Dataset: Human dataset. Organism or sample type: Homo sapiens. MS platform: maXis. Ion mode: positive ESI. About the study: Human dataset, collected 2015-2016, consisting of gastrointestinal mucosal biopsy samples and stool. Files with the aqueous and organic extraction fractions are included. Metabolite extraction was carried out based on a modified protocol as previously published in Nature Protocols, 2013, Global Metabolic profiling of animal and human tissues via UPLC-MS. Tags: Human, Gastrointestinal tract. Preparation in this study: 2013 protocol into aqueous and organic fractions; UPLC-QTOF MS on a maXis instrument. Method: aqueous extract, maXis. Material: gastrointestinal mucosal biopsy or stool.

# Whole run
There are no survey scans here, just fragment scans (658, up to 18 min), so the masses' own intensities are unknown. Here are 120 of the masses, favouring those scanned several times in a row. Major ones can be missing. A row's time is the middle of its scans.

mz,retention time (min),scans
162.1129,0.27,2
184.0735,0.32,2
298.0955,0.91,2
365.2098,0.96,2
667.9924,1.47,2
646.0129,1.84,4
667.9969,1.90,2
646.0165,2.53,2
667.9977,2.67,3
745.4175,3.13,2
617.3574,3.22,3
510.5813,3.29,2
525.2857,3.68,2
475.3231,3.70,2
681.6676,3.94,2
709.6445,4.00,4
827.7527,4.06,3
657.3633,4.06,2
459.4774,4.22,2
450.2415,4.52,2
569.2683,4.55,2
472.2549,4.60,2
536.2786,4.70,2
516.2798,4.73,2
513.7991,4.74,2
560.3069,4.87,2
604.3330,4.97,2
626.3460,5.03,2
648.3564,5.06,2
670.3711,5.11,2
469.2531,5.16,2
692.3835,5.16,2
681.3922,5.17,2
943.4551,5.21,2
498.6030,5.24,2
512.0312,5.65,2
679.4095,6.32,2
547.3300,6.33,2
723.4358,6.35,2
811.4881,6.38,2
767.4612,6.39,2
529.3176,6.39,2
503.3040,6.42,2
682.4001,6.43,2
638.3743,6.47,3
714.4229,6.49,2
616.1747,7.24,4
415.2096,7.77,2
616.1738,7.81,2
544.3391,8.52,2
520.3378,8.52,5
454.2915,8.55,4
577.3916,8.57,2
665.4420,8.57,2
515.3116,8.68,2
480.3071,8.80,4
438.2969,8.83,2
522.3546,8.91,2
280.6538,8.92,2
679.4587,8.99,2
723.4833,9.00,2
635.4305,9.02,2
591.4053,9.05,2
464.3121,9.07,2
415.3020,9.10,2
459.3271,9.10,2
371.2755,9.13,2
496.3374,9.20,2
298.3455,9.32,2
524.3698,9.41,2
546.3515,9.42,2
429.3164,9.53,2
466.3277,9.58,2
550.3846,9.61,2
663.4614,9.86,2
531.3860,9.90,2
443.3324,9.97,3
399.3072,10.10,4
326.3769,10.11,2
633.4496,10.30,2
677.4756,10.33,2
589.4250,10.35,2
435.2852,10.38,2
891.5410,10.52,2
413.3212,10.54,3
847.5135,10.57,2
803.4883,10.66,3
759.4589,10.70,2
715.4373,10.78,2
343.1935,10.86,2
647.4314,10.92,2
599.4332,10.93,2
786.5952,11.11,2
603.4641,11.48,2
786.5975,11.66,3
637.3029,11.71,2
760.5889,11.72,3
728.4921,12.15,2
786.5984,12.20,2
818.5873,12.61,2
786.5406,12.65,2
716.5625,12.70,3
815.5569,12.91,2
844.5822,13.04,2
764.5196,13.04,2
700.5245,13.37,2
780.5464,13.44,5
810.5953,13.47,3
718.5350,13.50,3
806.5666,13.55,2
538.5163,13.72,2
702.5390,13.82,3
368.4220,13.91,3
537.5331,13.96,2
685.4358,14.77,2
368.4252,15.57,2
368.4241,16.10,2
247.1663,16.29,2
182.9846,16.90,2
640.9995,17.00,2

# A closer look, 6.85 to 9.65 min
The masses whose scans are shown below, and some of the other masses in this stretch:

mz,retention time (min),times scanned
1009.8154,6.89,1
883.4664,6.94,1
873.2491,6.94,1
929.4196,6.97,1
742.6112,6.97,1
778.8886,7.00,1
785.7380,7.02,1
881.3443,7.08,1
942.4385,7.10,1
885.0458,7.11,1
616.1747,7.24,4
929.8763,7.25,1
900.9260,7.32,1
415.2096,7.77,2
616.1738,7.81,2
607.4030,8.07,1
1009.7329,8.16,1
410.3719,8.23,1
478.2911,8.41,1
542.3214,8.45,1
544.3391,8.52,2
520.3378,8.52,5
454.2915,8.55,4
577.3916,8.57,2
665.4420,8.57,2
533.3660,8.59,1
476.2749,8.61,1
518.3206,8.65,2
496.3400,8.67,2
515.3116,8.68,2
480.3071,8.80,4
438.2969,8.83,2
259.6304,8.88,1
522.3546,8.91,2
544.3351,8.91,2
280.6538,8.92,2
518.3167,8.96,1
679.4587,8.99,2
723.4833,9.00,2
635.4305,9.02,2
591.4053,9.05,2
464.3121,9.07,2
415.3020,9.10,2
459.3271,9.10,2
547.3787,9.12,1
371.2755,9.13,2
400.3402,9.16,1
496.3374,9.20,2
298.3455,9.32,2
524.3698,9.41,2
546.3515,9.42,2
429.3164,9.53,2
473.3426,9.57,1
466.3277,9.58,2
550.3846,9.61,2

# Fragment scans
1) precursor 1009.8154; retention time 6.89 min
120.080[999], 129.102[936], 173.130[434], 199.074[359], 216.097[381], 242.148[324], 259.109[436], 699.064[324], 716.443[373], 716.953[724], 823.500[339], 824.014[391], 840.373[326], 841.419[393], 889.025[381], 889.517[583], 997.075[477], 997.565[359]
Low-mass fragments fit 120.080 C8H10N+. Possible markers: 120.080 (phenylalanine immonium). No confident formula. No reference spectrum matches.

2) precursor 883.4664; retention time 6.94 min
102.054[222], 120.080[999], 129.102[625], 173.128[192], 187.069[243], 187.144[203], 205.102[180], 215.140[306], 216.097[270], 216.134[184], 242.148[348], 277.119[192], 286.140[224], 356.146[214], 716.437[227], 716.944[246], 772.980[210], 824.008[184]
Low-mass fragments fit 120.080 C8H10N+, 102.054 C4H8NO2+. Possible markers: 120.080 (phenylalanine immonium). No confident formula. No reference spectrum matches.

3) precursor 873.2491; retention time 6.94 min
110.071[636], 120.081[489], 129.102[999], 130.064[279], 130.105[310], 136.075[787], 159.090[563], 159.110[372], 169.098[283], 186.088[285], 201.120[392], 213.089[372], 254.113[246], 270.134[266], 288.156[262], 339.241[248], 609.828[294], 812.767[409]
Low-mass fragments fit 120.081 C8H10N+. Possible markers: 120.081 (phenylalanine immonium). No confident formula. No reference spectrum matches.

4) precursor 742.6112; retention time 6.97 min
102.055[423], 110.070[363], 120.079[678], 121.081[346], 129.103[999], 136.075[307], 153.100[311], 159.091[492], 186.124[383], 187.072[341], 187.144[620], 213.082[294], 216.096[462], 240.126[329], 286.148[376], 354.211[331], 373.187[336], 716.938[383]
Low-mass fragments fit 129.103 C6H13N2O+, 102.055 C4H8NO2+. No confident formula. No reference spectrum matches.

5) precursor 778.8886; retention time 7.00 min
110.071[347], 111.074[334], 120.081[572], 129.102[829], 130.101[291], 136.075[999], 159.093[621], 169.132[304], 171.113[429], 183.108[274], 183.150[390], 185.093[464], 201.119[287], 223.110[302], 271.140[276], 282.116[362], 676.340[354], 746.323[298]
Low-mass fragments fit 120.081 C8H10N+. Possible markers: 120.081 (phenylalanine immonium). No confident formula. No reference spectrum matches.

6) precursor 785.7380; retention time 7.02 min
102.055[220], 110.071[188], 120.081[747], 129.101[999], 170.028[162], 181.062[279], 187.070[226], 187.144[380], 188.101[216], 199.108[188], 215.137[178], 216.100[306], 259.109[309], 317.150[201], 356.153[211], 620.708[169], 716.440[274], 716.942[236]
Low-mass fragments fit 120.081 C8H10N+, 102.055 C4H8NO2+. Possible markers: 120.081 (phenylalanine immonium). No confident formula. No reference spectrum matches.

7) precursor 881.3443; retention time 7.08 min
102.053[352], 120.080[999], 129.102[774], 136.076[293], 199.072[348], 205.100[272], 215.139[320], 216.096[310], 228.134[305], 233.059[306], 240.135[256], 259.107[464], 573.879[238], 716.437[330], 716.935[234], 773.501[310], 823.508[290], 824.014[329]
Low-mass fragments fit 136.076 C8H10NO+, 102.053 C4H8NO2+. Possible markers: 136.076 (tyrosine immonium). No confident formula. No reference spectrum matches.

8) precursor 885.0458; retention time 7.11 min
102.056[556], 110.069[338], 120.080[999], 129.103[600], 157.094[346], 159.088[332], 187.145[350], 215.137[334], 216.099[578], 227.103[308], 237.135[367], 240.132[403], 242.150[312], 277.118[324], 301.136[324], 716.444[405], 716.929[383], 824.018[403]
Low-mass fragments fit 129.103 C6H13N2O+, 120.080 C8H10N+, 102.056 C4H8NO2+. Possible markers: 120.080 (phenylalanine immonium). No confident formula. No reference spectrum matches.

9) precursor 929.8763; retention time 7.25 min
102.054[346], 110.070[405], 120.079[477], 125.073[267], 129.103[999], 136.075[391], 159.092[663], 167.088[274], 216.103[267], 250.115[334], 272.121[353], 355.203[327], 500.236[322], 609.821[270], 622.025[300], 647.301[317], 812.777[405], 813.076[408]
Low-mass fragments fit 129.103 C6H13N2O+, 102.054 C4H8NO2+. No confident formula. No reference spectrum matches.

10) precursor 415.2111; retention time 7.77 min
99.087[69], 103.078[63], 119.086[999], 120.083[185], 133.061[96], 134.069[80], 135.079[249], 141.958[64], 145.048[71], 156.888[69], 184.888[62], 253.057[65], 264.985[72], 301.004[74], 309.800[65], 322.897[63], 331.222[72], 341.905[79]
Low-mass fragments fit 119.086 C9H11+. No confident formula. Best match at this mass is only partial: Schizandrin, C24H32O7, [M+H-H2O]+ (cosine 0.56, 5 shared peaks).

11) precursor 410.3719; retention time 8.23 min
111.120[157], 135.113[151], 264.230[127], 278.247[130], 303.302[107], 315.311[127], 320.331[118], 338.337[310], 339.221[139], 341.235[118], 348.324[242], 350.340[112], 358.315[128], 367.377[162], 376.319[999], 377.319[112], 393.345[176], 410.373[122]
Precursor loses NH3 to 393.345. No confident formula. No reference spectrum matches.

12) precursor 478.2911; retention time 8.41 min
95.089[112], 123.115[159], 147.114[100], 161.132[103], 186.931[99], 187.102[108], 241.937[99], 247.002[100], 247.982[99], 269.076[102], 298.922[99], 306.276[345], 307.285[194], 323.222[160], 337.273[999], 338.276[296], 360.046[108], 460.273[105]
lysophosphatidylethanolamine; LPE 18:2; C23H44NO7P; [M+H]+. The chain is known only by its carbons and double bonds.
Peak assignments: 337.273 C21H37O3+; 323.222 C19H31O4+; 269.076 C9H18O7P+; 161.132 C12H17+

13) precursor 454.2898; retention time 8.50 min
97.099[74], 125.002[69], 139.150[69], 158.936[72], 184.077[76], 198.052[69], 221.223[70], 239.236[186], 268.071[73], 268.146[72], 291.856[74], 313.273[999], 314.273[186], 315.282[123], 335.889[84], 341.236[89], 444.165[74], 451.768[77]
Best ion formula, uncertain: C21H45NO7P+. Confidence 0.77.
Peak assignments: 313.273 C19H37O3+; 239.236 C16H31O+; 198.052 C5H13NO5P+; 184.077 C12H10NO+

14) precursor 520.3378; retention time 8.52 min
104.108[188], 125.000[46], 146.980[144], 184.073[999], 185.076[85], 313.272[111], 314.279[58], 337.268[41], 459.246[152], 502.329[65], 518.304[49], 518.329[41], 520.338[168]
C26H51NO7P+; most likely C26H50NO7P as [M+H]+. No structure assigned. Confidence 0.96. Likely class: Glycerophospholipids.
Peak assignments: 520.338 C26H51NO7P+ precursor; 502.329 C26H49NO6P+; 313.272 C19H37O3+; 184.073 C5H15NO4P+; 125.000 C2H6O4P+; 104.108 C5H14NO+

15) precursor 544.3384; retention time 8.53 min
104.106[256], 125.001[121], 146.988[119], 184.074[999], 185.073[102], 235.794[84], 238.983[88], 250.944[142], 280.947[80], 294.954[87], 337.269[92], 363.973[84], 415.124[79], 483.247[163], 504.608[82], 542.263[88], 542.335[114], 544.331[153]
Fragments are those of a lysophosphatidylcholine. Mass fits LPC 20:4, C28H50NO7P, as [M+H]+.
Peak assignments: 125.001 C2H6O4P+; 104.106 C5H14NO+

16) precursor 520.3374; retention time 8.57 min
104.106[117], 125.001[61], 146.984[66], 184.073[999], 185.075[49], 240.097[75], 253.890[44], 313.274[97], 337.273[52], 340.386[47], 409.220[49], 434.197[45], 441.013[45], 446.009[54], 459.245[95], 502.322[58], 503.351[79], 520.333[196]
Tentatively the lipid LPC 18:2 (C26H50NO7P, [M+H]+). Confidence 0.58.
Peak assignments: 520.333 C26H51NO7P+ precursor; 337.273 C21H37O3+; 313.274 C19H37O3+; 184.073 C5H15NO4P+; 146.984 C4H4O4P+; 125.001 C2H6O4P+; 104.106 C5H14NO+

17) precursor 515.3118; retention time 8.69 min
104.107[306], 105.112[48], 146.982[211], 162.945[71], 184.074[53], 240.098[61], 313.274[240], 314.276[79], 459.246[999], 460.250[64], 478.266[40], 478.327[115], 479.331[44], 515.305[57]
Precursor loses C4H8 to 459.246. Low-mass fragments fit 104.107 C5H14NO+. Possible markers: 104.107 (choline). No confident formula. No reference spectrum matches.

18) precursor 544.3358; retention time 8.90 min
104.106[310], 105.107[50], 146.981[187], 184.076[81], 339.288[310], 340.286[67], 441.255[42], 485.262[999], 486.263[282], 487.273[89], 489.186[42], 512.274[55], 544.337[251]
C26H52NNaO7P+; most likely C26H52NO7P as [M+Na]+. No structure assigned. Confidence 0.95.
Peak assignments: 544.337 C26H52NNaO7P+ precursor; 485.262 C23H43NaO7P+; 184.076 C12H10NO+; 146.981 C2H5NaO4P+; 104.106 C5H14NO+

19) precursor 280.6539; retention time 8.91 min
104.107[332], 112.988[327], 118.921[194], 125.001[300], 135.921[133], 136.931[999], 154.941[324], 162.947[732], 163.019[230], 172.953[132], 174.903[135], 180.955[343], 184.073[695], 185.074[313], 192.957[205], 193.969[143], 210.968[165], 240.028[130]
Reads as inorganic or metal-containing ion. Confidence 0.80.

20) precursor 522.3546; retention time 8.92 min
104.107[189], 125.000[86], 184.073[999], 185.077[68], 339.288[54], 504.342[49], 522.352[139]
Elutes with scan 18, and the two masses fit one molecule, C26H52NO7P, as [M+Na]+ there and [M+H]+ here. Lipid: LPC 18:1 (C26H52NO7P, [M+H]+).
Peak assignments: 522.352 C26H53NO7P+ precursor; 504.342 C26H51NO6P+; 339.288 C21H39O3+; 184.073 C5H15NO4P+; 125.000 C2H6O4P+; 104.107 C5H14NO+

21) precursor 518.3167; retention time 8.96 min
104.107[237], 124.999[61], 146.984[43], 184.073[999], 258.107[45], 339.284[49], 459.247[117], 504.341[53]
Composition C24H50NNaO7P+; not identified further. Confidence 1.00. Likely class: Glycerophospholipids.
Peak assignments: 459.247 C21H41NaO7P+; 339.284 C19H40NaO3+; 146.984 C4H4O4P+; 104.107 C5H14NO+

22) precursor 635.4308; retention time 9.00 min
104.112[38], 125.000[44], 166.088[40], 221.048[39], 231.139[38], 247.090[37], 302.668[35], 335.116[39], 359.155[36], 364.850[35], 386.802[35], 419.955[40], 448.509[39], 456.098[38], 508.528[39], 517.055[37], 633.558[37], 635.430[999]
Best ion formula, uncertain: C31H64NaO11+. This ion alone may not settle the call.

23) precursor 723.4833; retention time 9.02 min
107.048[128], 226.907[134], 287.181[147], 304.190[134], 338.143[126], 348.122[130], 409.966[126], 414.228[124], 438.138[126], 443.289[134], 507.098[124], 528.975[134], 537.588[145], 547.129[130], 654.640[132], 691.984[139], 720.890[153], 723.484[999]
Best ion formula, uncertain: C35H72NaO13+. This ion alone may not settle the call. Much of the strong signal is not assigned to this ion.

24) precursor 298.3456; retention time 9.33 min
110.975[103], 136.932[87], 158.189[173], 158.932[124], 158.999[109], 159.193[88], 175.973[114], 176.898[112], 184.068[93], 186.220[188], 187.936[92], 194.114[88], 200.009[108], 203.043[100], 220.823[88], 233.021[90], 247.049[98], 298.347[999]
Best ion formula, uncertain: C20H44N+.

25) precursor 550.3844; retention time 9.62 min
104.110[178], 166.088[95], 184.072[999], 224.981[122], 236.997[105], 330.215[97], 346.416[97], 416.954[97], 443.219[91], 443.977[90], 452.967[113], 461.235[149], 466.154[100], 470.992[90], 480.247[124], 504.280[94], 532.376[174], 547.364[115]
C28H57NO7P+; most likely C28H56NO7P as [M+H]+. No structure assigned. Confidence 0.78. Likely class: Glycerophospholipids.
Peak assignments: 532.376 C28H55NO6P+; 184.072 C5H15NO4P+

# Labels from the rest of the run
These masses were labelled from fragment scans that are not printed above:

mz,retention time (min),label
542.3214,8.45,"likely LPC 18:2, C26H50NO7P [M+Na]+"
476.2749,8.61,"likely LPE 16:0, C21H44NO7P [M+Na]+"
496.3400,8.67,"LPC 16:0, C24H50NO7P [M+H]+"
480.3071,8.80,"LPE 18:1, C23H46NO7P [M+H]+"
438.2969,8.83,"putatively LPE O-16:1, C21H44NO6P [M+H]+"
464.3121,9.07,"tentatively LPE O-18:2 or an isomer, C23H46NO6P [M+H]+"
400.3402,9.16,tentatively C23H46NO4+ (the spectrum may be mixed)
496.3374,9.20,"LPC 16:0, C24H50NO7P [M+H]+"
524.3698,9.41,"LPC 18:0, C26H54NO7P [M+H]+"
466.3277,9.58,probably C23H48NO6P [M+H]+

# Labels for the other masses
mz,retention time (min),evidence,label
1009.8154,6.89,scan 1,unknown
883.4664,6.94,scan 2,unknown
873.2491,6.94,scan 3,unknown
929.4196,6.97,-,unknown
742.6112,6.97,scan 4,unknown
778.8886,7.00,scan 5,unknown
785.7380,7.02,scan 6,unknown
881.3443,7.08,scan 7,unknown
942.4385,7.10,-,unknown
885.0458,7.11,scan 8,unknown
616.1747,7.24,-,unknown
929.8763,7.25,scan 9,unknown
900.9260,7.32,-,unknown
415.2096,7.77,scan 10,unknown
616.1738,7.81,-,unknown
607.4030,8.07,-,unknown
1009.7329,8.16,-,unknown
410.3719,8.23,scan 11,unknown
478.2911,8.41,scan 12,"LPE 18:2, C23H44NO7P [M+H]+"
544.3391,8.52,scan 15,"LPC 20:4, C28H50NO7P [M+H]+"
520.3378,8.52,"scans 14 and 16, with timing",probably [M+H]+ of the molecule that gives 542.3214 (likely LPC 18:2)
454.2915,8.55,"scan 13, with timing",probably [M+H]+ of the molecule that gives 476.2749 (likely LPE 16:0)
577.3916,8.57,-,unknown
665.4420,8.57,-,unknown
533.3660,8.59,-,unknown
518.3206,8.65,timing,probably [M+Na]+ of the molecule that gives 496.3400 (LPC 16:0)
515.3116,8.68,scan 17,unknown
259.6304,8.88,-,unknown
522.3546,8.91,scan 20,"LPC 18:1, C26H52NO7P [M+H]+"
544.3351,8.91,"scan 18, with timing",probably [M+Na]+ of the molecule that gives 522.3546 (LPC 18:1)
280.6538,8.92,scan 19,probably an inorganic or metal-containing ion
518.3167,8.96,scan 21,C24H50NNaO7P+
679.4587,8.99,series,"probably a PEG-type polymer or detergent, one of a series with steps of C2H4O"
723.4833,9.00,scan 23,"tentatively C35H72NaO13+ (the spectrum may be mixed), in a PEG-type series, so probably a contaminant"
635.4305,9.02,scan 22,"tentatively C31H64NaO11+, in a PEG-type series, so probably a contaminant"
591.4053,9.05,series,"probably a PEG-type polymer or detergent, one of a series with steps of C2H4O"
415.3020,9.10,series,"probably a PEG-type polymer or detergent, one of a series with steps of C2H4O"
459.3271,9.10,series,"probably a PEG-type polymer or detergent, one of a series with steps of C2H4O"
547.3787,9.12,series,"probably a PEG-type polymer or detergent, one of a series with steps of C2H4O"
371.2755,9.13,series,"probably a PEG-type polymer or detergent, one of a series with steps of C2H4O"
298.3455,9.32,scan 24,tentatively C20H44N+
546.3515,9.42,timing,probably [M+Na]+ of the molecule that gives 524.3698 (LPC 18:0)
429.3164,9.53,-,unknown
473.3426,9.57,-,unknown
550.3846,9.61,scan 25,probably C28H56NO7P [M+H]+

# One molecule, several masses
- At 8.45 min, 2 masses probably come from one molecule, likely LPC 18:2 (C26H50NO7P): 542.3214 [M+Na]+ and 520.3378 [M+H]+.
- At 8.61 min, 2 masses probably come from one molecule, likely LPE 16:0 (C21H44NO7P): 476.2749 [M+Na]+ and 454.2915 [M+H]+.
- At 8.67 min, 2 masses probably come from one molecule, LPC 16:0 (C24H50NO7P): 496.3400 [M+H]+ and 518.3206 [M+Na]+.
- At 8.91 min, 2 masses probably come from one molecule, LPC 18:1 (C26H52NO7P): 522.3546 [M+H]+ and 544.3351 [M+Na]+.
- At 9.41 min, 2 masses probably come from one molecule, LPC 18:0 (C26H54NO7P): 524.3698 [M+H]+ and 546.3515 [M+Na]+.